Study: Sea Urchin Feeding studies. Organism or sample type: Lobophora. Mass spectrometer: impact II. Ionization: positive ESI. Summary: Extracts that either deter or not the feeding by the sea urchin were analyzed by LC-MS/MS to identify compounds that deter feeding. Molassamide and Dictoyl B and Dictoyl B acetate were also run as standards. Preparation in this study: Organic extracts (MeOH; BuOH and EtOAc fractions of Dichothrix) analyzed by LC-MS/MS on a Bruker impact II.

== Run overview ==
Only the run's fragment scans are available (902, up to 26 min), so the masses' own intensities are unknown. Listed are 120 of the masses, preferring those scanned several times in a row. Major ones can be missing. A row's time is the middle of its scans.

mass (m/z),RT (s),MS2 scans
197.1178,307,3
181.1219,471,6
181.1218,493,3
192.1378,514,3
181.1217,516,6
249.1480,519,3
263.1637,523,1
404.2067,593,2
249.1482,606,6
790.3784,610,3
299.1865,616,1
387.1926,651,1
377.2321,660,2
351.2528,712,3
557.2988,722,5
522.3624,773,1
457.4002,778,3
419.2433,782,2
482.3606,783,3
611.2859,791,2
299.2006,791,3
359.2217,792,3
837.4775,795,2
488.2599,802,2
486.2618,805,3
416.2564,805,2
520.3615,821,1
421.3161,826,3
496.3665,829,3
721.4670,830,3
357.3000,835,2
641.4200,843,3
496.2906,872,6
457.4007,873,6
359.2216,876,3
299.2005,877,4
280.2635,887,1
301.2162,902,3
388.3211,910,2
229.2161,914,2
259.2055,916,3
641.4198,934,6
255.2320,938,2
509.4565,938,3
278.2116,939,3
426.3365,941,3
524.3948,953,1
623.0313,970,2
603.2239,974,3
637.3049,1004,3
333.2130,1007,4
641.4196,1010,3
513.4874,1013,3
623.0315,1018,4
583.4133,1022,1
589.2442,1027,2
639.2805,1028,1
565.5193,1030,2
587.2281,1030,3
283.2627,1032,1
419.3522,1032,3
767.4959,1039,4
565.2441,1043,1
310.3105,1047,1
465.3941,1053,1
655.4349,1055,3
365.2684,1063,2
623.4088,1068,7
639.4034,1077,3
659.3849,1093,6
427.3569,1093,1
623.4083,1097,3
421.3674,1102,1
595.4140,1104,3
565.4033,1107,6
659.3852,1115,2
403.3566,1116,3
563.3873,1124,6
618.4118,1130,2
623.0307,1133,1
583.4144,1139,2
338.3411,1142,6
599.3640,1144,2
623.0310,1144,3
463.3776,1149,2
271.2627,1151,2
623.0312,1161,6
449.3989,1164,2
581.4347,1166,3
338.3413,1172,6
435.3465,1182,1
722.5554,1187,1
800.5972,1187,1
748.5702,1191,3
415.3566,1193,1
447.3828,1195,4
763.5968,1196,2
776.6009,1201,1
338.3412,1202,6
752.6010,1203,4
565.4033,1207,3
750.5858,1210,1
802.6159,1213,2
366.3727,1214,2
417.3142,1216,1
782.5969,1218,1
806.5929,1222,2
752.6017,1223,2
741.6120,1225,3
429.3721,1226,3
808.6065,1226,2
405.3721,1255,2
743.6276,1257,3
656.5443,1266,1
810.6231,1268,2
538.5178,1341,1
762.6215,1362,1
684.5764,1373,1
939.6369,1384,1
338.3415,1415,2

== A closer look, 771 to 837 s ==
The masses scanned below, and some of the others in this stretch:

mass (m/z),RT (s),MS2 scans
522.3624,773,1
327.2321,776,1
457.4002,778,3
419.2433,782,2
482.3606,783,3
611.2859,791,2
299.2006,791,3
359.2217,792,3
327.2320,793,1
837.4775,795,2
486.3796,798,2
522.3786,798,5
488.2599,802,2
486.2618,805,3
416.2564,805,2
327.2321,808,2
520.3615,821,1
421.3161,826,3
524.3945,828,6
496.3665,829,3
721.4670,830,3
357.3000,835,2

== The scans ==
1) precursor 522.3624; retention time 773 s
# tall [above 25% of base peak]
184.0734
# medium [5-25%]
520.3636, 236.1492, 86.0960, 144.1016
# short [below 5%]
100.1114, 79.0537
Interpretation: Small ions: 144.1016 C7H14NO2+, 86.0960 C5H12N+. Formula candidates: C26H52NO9+, score 0.29.

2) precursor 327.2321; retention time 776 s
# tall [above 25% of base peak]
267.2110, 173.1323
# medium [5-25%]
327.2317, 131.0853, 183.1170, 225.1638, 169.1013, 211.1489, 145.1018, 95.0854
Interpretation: Composition C22H31O2+; not identified further. Estimated probability 1.00.
Peak assignments:
  m/z 95.0854 C7H11+
  m/z 131.0853 C10H11+ loss of C12H20O2
  m/z 145.1018 C11H13+ loss of C11H18O2
  m/z 169.1013 C13H13+ loss of C9H18O2
  m/z 173.1323 C13H17+ loss of C9H14O2
  m/z 183.1170 C14H15+ loss of C8H16O2
  m/z 225.1638 C17H21+ loss of C5H10O2
  m/z 267.2110 C20H27+ loss of C2H4O2
  m/z 327.2317 C22H31O2+ precursor

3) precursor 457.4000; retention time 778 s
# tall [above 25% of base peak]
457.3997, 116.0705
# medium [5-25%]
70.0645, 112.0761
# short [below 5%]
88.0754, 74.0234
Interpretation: Formula candidates: C26H53N2O4+, score 0.60. If right, neutral C26H52N2O4, [M+H]+. Assuming C26H53N2O4+: assigned ions: 116.0705 C5H10NO2+, 112.0761 C6H10NO+, 88.0754 C4H10NO+, 74.0234 C2H4NO2+, 70.0645 C4H8N+.

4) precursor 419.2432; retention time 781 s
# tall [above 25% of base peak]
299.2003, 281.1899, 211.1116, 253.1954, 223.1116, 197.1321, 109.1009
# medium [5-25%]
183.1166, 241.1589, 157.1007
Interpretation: Tentative composition C24H35O6+. Estimated probability 0.68.
Peak assignments:
  m/z 109.1009 C8H13+
  m/z 157.1007 C12H13+
  m/z 183.1166 C14H15+
  m/z 197.1321 C15H17+
  m/z 211.1116 C15H15O+
  m/z 223.1116 C16H15O+
  m/z 241.1589 C17H21O+ loss of C7H14O5
  m/z 253.1954 C19H25+ loss of C5H10O6
  m/z 281.1899 C20H25O+ loss of C4H10O5
  m/z 299.2003 C20H27O2+ loss of C4H8O4

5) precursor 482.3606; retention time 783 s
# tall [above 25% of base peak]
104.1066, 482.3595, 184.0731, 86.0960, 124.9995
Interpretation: Likely the lipid LPC O-16:0 (C24H52NO6P, [M+H]+). Estimated probability 0.84.
Peak assignments:
  m/z 86.0960 C5H12N+
  m/z 104.1066 C5H14NO+
  m/z 124.9995 C2H6O4P+
  m/z 184.0731 C5H15NO4P+
  m/z 482.3595 C24H53NO6P+ precursor

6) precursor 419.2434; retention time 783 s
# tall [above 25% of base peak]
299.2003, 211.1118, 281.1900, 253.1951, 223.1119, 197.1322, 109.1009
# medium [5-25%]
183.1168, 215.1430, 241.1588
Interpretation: Tentative composition C24H35O6+. Estimated probability 0.68.
Peak assignments:
  m/z 109.1009 C8H13+
  m/z 183.1168 C14H15+
  m/z 197.1322 C15H17+
  m/z 211.1118 C15H15O+
  m/z 215.1430 C15H19O+
  m/z 223.1119 C16H15O+
  m/z 241.1588 C17H21O+ loss of C7H14O5
  m/z 253.1951 C19H25+ loss of C5H10O6
  m/z 281.1900 C20H25O+ loss of C4H10O5
  m/z 299.2003 C20H27O2+ loss of C4H8O4

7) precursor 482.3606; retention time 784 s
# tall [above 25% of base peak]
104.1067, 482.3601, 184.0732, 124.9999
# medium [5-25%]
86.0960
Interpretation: Likely the lipid LPC O-16:0 (C24H52NO6P, [M+H]+). Estimated probability 0.84.
Peak assignments:
  m/z 86.0960 C5H12N+
  m/z 104.1067 C5H14NO+
  m/z 124.9999 C2H6O4P+
  m/z 184.0732 C5H15NO4P+
  m/z 482.3601 C24H53NO6P+ precursor

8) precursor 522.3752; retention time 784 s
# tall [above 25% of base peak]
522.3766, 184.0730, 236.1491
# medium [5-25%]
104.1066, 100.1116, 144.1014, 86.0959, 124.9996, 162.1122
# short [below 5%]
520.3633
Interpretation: Small ions: 162.1122 C7H16NO3+, 104.1066 C5H14NO+, 100.1116 C6H14N+, 86.0959 C5H12N+.

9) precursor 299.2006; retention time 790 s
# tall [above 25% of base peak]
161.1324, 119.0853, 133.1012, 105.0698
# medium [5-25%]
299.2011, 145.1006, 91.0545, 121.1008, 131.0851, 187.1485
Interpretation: Composition C20H27O2+; not identified further. Estimated probability 1.00.
Peak assignments:
  m/z 91.0545 C7H7+
  m/z 105.0698 C8H9+ loss of C12H18O2
  m/z 119.0853 C9H11+ loss of C11H16O2
  m/z 121.1008 C9H13+ loss of C11H14O2
  m/z 131.0851 C10H11+ loss of C10H16O2
  m/z 133.1012 C10H13+ loss of C10H14O2
  m/z 145.1006 C11H13+ loss of C9H14O2
  m/z 161.1324 C12H17+ loss of C8H10O2
  m/z 187.1485 C14H19+ loss of C6H8O2
  m/z 299.2011 C20H27O2+ precursor

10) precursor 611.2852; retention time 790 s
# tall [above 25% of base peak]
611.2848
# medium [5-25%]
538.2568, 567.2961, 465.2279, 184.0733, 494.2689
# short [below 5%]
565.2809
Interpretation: Losses from the precursor: CO2 to 567.2961, CH2O2 to 565.2809, C6H10O4 to 465.2279.

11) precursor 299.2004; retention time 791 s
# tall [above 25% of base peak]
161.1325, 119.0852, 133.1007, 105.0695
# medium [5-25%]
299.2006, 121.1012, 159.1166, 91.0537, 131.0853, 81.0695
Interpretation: Composition C20H27O2+; not identified further. Estimated probability 1.00.
Peak assignments:
  m/z 81.0695 C6H9+
  m/z 91.0537 C7H7+
  m/z 105.0695 C8H9+ loss of C12H18O2
  m/z 119.0852 C9H11+ loss of C11H16O2
  m/z 121.1012 C9H13+ loss of C11H14O2
  m/z 131.0853 C10H11+ loss of C10H16O2
  m/z 133.1007 C10H13+ loss of C10H14O2
  m/z 159.1166 C12H15+ loss of C8H12O2
  m/z 161.1325 C12H17+ loss of C8H10O2
  m/z 299.2006 C20H27O2+ precursor

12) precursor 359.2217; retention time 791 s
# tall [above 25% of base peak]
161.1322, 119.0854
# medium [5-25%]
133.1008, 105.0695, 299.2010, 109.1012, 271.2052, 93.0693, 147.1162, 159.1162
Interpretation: Composition C22H31O4+; not identified further. Estimated probability 1.00.
Peak assignments:
  m/z 93.0693 C7H9+
  m/z 105.0695 C8H9+
  m/z 109.1012 C8H13+
  m/z 119.0854 C9H11+
  m/z 133.1008 C10H13+
  m/z 147.1162 C11H15+
  m/z 159.1162 C12H15+
  m/z 161.1322 C12H17+ loss of C10H14O4
  m/z 271.2052 C19H27O+ loss of C3H4O3
  m/z 299.2010 C20H27O2+ loss of C2H4O2

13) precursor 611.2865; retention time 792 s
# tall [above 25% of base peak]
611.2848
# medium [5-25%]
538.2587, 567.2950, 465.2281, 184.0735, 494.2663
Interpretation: Losses from the precursor: CO2 to 567.2950, C6H10O4 to 465.2281.

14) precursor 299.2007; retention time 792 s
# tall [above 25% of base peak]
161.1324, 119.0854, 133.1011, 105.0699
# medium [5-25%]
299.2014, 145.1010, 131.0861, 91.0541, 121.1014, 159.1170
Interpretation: Composition C20H27O2+; not identified further. Estimated probability 1.00.
Peak assignments:
  m/z 91.0541 C7H7+
  m/z 105.0699 C8H9+ loss of C12H18O2
  m/z 119.0854 C9H11+ loss of C11H16O2
  m/z 121.1014 C9H13+ loss of C11H14O2
  m/z 131.0861 C10H11+ loss of C10H16O2
  m/z 133.1011 C10H13+ loss of C10H14O2
  m/z 145.1010 C11H13+ loss of C9H14O2
  m/z 159.1170 C12H15+ loss of C8H12O2
  m/z 161.1324 C12H17+ loss of C8H10O2
  m/z 299.2014 C20H27O2+ precursor

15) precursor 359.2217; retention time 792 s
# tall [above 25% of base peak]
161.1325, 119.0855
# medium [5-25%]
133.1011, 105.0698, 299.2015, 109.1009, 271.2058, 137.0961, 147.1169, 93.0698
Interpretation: Composition C22H31O4+; not identified further. Estimated probability 1.00.
Peak assignments:
  m/z 93.0698 C7H9+
  m/z 105.0698 C8H9+
  m/z 109.1009 C8H13+
  m/z 119.0855 C9H11+
  m/z 133.1011 C10H13+
  m/z 137.0961 C9H13O+
  m/z 147.1169 C11H15+
  m/z 161.1325 C12H17+ loss of C10H14O4
  m/z 271.2058 C19H27O+ loss of C3H4O3
  m/z 299.2015 C20H27O2+ loss of C2H4O2

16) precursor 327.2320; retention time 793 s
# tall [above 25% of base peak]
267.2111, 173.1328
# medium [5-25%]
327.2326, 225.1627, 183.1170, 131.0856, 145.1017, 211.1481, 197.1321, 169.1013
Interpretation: Composition C22H31O2+; not identified further. Estimated probability 1.00.
Peak assignments:
  m/z 131.0856 C10H11+ loss of C12H20O2
  m/z 145.1017 C11H13+ loss of C11H18O2
  m/z 169.1013 C13H13+ loss of C9H18O2
  m/z 173.1328 C13H17+ loss of C9H14O2
  m/z 183.1170 C14H15+ loss of C8H16O2
  m/z 197.1321 C15H17+ loss of C7H14O2
  m/z 211.1481 C16H19+ loss of C6H12O2
  m/z 225.1627 C17H21+ loss of C5H10O2
  m/z 267.2111 C20H27+ loss of C2H4O2
  m/z 327.2326 C22H31O2+ precursor

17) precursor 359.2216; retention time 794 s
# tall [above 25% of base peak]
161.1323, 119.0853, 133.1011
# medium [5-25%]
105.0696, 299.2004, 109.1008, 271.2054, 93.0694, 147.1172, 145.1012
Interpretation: Composition C22H31O4+; not identified further. Estimated probability 1.00.
Peak assignments:
  m/z 93.0694 C7H9+
  m/z 105.0696 C8H9+
  m/z 109.1008 C8H13+
  m/z 119.0853 C9H11+
  m/z 133.1011 C10H13+
  m/z 145.1012 C11H13+
  m/z 147.1172 C11H15+
  m/z 161.1323 C12H17+ loss of C10H14O4
  m/z 271.2054 C19H27O+ loss of C3H4O3
  m/z 299.2004 C20H27O2+ loss of C2H4O2

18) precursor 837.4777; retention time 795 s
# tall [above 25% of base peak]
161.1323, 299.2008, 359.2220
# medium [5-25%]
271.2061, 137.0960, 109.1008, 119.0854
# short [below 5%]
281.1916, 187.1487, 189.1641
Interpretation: Small ions: 161.1323 C12H17+, 137.0960 C9H13O+, 119.0854 C9H11+, 109.1008 C8H13+.

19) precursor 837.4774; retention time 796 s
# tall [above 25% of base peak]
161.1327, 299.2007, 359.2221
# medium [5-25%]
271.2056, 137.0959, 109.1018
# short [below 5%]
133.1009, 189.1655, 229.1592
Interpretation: Small ions: 161.1327 C12H17+, 137.0959 C9H13O+.

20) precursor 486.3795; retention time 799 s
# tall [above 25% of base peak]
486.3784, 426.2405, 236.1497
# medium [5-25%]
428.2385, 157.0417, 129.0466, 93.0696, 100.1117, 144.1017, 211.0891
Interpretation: Fragments are those of a lyso-DGTS or lyso-DGTA betaine lipid. Mass fits LDGTS 17:1, C27H51NO6, as [M+H]+.
Peak assignments:
  m/z 93.0696 C7H9+
  m/z 100.1117 C6H14N+
  m/z 144.1017 C7H14NO2+
  m/z 236.1497 C10H22NO5+
  m/z 486.3784 C27H52NO6+ precursor

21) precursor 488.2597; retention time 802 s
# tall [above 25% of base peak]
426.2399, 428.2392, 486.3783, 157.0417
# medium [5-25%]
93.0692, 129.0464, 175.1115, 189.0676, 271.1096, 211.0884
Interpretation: Losses from the precursor: C2H4O2 to 428.2392. Small ions: 93.0692 C7H9+.

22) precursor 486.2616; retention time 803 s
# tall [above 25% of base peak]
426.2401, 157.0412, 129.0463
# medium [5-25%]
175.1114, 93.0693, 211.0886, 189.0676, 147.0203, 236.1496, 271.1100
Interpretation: Composition C25H41ClNO6+; not identified further. Estimated probability 0.92.
Chance of each structure for C25H40ClNO6 [M+H]+:
  COC(=O)C(Cl)=CC(C)CC(C)C(=O)CC(CCNC(=O)CCC=CC(C)(C)C)OC(C)=O (in silico), p=14%
  something else, p=86%
Peak assignments:
  m/z 93.0693 C7H9+
  m/z 129.0463 C7H10Cl+
  m/z 147.0203 C6H8ClO2+
  m/z 157.0412 C8H10ClO+
  m/z 175.1114 C12H15O+
  m/z 189.0676 C9H14ClO2+
  m/z 211.0886 C12H16ClO+
  m/z 236.1496 C10H22NO5+
  m/z 271.1100 C14H20ClO3+
  m/z 426.2401 C23H37ClNO4+ loss of C2H4O2

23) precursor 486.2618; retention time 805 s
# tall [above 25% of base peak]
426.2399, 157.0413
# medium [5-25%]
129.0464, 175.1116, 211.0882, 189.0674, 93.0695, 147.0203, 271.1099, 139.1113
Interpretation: Composition C25H41ClNO6+; not identified further. Estimated probability 0.92.
Chance of each structure for C25H40ClNO6 [M+H]+:
  COC(=O)C(Cl)=CC(C)CC(C)C(=O)CC(CCNC(=O)CCC=CC(C)(C)C)OC(C)=O (in silico), p=14%
  something else, p=86%
Peak assignments:
  m/z 93.0695 C7H9+
  m/z 129.0464 C7H10Cl+
  m/z 139.1113 C9H15O+
  m/z 147.0203 C6H8ClO2+
  m/z 157.0413 C8H10ClO+
  m/z 175.1116 C12H15O+
  m/z 189.0674 C9H14ClO2+
  m/z 211.0882 C12H16ClO+
  m/z 271.1099 C14H20ClO3+
  m/z 426.2399 C23H37ClNO4+ loss of C2H4O2

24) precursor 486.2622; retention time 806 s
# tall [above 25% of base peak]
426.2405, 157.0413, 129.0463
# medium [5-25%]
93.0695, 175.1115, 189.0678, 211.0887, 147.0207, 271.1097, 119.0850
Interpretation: Composition C25H41ClNO6+; not identified further. Estimated probability 0.92.
Chance of each structure for C25H40ClNO6 [M+H]+:
  COC(=O)C(Cl)=CC(C)CC(C)C(=O)CC(CCNC(=O)CCC=CC(C)(C)C)OC(C)=O (in silico), p=14%
  something else, p=86%
Peak assignments:
  m/z 93.0695 C7H9+
  m/z 119.0850 C9H11+
  m/z 129.0463 C7H10Cl+
  m/z 147.0207 C6H8ClO2+
  m/z 157.0413 C8H10ClO+
  m/z 175.1115 C12H15O+
  m/z 189.0678 C9H14ClO2+
  m/z 211.0887 C12H16ClO+
  m/z 271.1097 C14H20ClO3+
  m/z 426.2405 C23H37ClNO4+ loss of C2H4O2

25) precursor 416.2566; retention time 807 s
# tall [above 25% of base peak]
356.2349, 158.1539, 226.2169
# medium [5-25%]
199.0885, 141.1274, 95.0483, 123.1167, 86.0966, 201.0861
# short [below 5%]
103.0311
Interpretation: Losses from the precursor: C2H4O2 to 356.2349. Small ions: 158.1539 C9H20NO+, 141.1274 C9H17O+, 123.1167 C9H15+, 86.0966 C5H12N+. Formula candidates: C21H39NO5P+, score 0.09.

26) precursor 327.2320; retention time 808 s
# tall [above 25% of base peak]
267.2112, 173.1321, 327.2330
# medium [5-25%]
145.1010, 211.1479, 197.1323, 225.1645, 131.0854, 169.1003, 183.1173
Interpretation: Composition C22H31O2+; not identified further. Estimated probability 1.00.
Peak assignments:
  m/z 131.0854 C10H11+ loss of C12H20O2
  m/z 145.1010 C11H13+ loss of C11H18O2
  m/z 169.1003 C13H13+ loss of C9H18O2
  m/z 173.1321 C13H17+ loss of C9H14O2
  m/z 183.1173 C14H15+ loss of C8H16O2
  m/z 197.1323 C15H17+ loss of C7H14O2
  m/z 211.1479 C16H19+ loss of C6H12O2
  m/z 225.1645 C17H21+ loss of C5H10O2
  m/z 267.2112 C20H27+ loss of C2H4O2
  m/z 327.2330 C22H31O2+ precursor

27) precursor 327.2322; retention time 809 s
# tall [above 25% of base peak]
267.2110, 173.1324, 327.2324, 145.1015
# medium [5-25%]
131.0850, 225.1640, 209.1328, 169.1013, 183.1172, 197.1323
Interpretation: Composition C22H31O2+; not identified further. Estimated probability 1.00.
Peak assignments:
  m/z 131.0850 C10H11+ loss of C12H20O2
  m/z 145.1015 C11H13+ loss of C11H18O2
  m/z 169.1013 C13H13+ loss of C9H18O2
  m/z 173.1324 C13H17+ loss of C9H14O2
  m/z 183.1172 C14H15+ loss of C8H16O2
  m/z 197.1323 C15H17+ loss of C7H14O2
  m/z 209.1328 C16H17+ loss of C6H14O2
  m/z 225.1640 C17H21+ loss of C5H10O2
  m/z 267.2110 C20H27+ loss of C2H4O2
  m/z 327.2324 C22H31O2+ precursor

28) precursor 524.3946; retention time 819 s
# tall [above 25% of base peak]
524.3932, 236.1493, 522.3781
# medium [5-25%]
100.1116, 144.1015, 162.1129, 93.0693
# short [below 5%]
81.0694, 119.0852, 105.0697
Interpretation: Fragments are those of a lyso-DGTS or lyso-DGTA betaine lipid. Mass fits LDGTS 20:3, C30H53NO6, as [M+H]+. Double-bond position and branching are not determined.
Peak assignments:
  m/z 81.0694 C6H9+
  m/z 93.0693 C7H9+
  m/z 100.1116 C6H14N+
  m/z 105.0697 C8H9+
  m/z 119.0852 C9H11+
  m/z 144.1015 C7H14NO2+
  m/z 162.1129 C7H16NO3+
  m/z 236.1493 C10H22NO5+
  m/z 524.3932 C30H54NO6+ precursor

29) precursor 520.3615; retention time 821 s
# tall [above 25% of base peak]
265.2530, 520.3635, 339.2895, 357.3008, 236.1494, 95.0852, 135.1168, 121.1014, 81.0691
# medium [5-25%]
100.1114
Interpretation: [M+H]+ of LDGTS 20:5, C30H49NO6 (rule-based lipid annotation). Double-bond position and branching are not determined.
Peak assignments:
  m/z 81.0691 C6H9+
  m/z 95.0852 C7H11+
  m/z 100.1114 C6H14N+
  m/z 121.1014 C9H13+
  m/z 135.1168 C10H15+
  m/z 236.1494 C10H22NO5+
  m/z 265.2530 C18H33O+
  m/z 339.2895 C21H39O3+ loss of C9H11NO3
  m/z 357.3008 C21H41O4+ loss of C9H9NO2
  m/z 520.3635 C30H50NO6+ precursor

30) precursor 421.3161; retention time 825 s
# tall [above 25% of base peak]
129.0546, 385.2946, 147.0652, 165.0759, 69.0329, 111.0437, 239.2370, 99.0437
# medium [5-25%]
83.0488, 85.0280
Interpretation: Likely formula C22H44O7 ([M+H]+, ion C22H45O7+). Estimated probability 0.99. Class: Fatty Acyls.
Chance of each structure for C22H44O7 [M+H]+:
  2,3,4,5,6-pentahydroxyhexyl hexadecanoate, CCCCCCCCCCCCCCCC(=O)OCC(O)C(O)C(O)C(O)CO, p=29%
  CCCCCCCCCCCCCCCC(=O)OC(C(O)CO)C(O)C(O)CO, p=18%
  CCCCCCCCCCCCCCCC(=O)OC(CO)C(O)C(O)C(O)CO, p=5%
  something else, p=48%
Peak assignments:
  m/z 69.0329 C4H5O+
  m/z 83.0488 C5H7O+
  m/z 85.0280 C4H5O2+
  m/z 99.0437 C5H7O2+
  m/z 111.0437 C6H7O2+
  m/z 129.0546 C6H9O3+
  m/z 147.0652 C6H11O4+
  m/z 165.0759 C6H13O5+
  m/z 239.2370 C16H31O+ loss of C6H14O6
  m/z 385.2946 C22H41O5+ loss of 2 H2O

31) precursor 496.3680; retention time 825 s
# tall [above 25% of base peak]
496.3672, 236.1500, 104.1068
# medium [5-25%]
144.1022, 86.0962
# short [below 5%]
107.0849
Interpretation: Small ions: 144.1022 C7H14NO2+, 107.0849 C8H11+, 104.1068 C5H14NO+, 86.0962 C5H12N+.

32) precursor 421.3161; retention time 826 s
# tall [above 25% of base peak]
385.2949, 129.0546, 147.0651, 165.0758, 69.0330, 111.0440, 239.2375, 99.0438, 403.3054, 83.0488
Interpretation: Likely formula C22H44O7 ([M+H]+, ion C22H45O7+). Estimated probability 0.99. Class: Fatty Acyls.
Chance of each structure for C22H44O7 [M+H]+:
  2,3,4,5,6-pentahydroxyhexyl hexadecanoate, CCCCCCCCCCCCCCCC(=O)OCC(O)C(O)C(O)C(O)CO, p=29%
  CCCCCCCCCCCCCCCC(=O)OC(C(O)CO)C(O)C(O)CO, p=18%
  CCCCCCCCCCCCCCCC(=O)OC(CO)C(O)C(O)C(O)CO, p=5%
  something else, p=48%
Peak assignments:
  m/z 69.0330 C4H5O+
  m/z 83.0488 C5H7O+
  m/z 99.0438 C5H7O2+
  m/z 111.0440 C6H7O2+
  m/z 129.0546 C6H9O3+
  m/z 147.0651 C6H11O4+
  m/z 165.0758 C6H13O5+
  m/z 239.2375 C16H31O+ loss of C6H14O6
  m/z 385.2949 C22H41O5+ loss of 2 H2O
  m/z 403.3054 C22H43O6+ loss of H2O

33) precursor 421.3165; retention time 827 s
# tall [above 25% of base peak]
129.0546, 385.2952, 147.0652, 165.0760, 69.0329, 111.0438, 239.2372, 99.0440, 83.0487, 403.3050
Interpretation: Likely formula C22H44O7 ([M+H]+, ion C22H45O7+). Estimated probability 0.99. Class: Fatty Acyls.
Chance of each structure for C22H44O7 [M+H]+:
  2,3,4,5,6-pentahydroxyhexyl hexadecanoate, CCCCCCCCCCCCCCCC(=O)OCC(O)C(O)C(O)C(O)CO, p=29%
  CCCCCCCCCCCCCCCC(=O)OC(C(O)CO)C(O)C(O)CO, p=18%
  CCCCCCCCCCCCCCCC(=O)OC(CO)C(O)C(O)C(O)CO, p=5%
  something else, p=48%
Peak assignments:
  m/z 69.0329 C4H5O+
  m/z 83.0487 C5H7O+
  m/z 99.0440 C5H7O2+
  m/z 111.0438 C6H7O2+
  m/z 129.0546 C6H9O3+
  m/z 147.0652 C6H11O4+
  m/z 165.0760 C6H13O5+
  m/z 239.2372 C16H31O+ loss of C6H14O6
  m/z 385.2952 C22H41O5+ loss of 2 H2O
  m/z 403.3050 C22H43O6+ loss of H2O

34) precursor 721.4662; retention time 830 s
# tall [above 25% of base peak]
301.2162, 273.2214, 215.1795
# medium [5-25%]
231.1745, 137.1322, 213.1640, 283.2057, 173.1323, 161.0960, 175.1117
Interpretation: Tentative composition C44H65O8+. Estimated probability 0.70.
Peak assignments:
  m/z 137.1322 C10H17+
  m/z 161.0960 C11H13O+
  m/z 173.1323 C13H17+
  m/z 175.1117 C12H15O+
  m/z 213.1640 C16H21+
  m/z 215.1795 C16H23+
  m/z 231.1745 C16H23O+
  m/z 273.2214 C19H29O+
  m/z 283.2057 C20H27O+
  m/z 301.2162 C20H29O2+

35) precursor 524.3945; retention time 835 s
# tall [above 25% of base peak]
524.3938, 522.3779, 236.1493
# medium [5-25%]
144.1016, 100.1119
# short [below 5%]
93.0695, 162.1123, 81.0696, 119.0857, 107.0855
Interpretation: lyso-DGTS or lyso-DGTA betaine lipid; LDGTS 20:3; C30H53NO6; [M+H]+.
Peak assignments:
  m/z 81.0696 C6H9+
  m/z 93.0695 C7H9+
  m/z 100.1119 C6H14N+
  m/z 107.0855 C8H11+
  m/z 119.0857 C9H11+
  m/z 144.1016 C7H14NO2+
  m/z 162.1123 C7H16NO3+
  m/z 236.1493 C10H22NO5+
  m/z 524.3938 C30H54NO6+ precursor

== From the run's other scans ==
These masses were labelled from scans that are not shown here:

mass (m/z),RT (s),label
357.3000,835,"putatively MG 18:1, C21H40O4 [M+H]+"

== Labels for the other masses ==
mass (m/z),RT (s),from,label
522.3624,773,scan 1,no label
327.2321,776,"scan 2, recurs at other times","C22H31O2+ (perhaps background, or a peak's tail)"
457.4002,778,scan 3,no label
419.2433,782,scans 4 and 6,tentatively C24H35O6+
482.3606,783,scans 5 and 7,"likely LPC O-16:0, C24H52NO6P [M+H]+"
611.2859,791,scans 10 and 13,no label
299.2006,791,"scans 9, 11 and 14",C20H27O2+
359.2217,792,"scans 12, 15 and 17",C22H31O4+
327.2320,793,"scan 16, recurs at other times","C22H31O2+ (perhaps background, or a peak's tail)"
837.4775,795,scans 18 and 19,no label
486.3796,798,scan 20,"LDGTS 17:1, C27H51NO6 [M+H]+"
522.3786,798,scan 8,no label
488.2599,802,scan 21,no label
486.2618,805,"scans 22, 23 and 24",C25H41ClNO6+
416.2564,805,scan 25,no label
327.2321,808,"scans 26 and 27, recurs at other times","C22H31O2+ (perhaps background, or a peak's tail)"
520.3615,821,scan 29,"LDGTS 20:5, C30H49NO6 [M+H]+"
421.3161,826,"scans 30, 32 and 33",probably C22H44O7 [M+H]+
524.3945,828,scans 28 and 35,"LDGTS 20:3, C30H53NO6 [M+H]+"
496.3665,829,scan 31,no label
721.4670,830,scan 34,tentatively C44H65O8+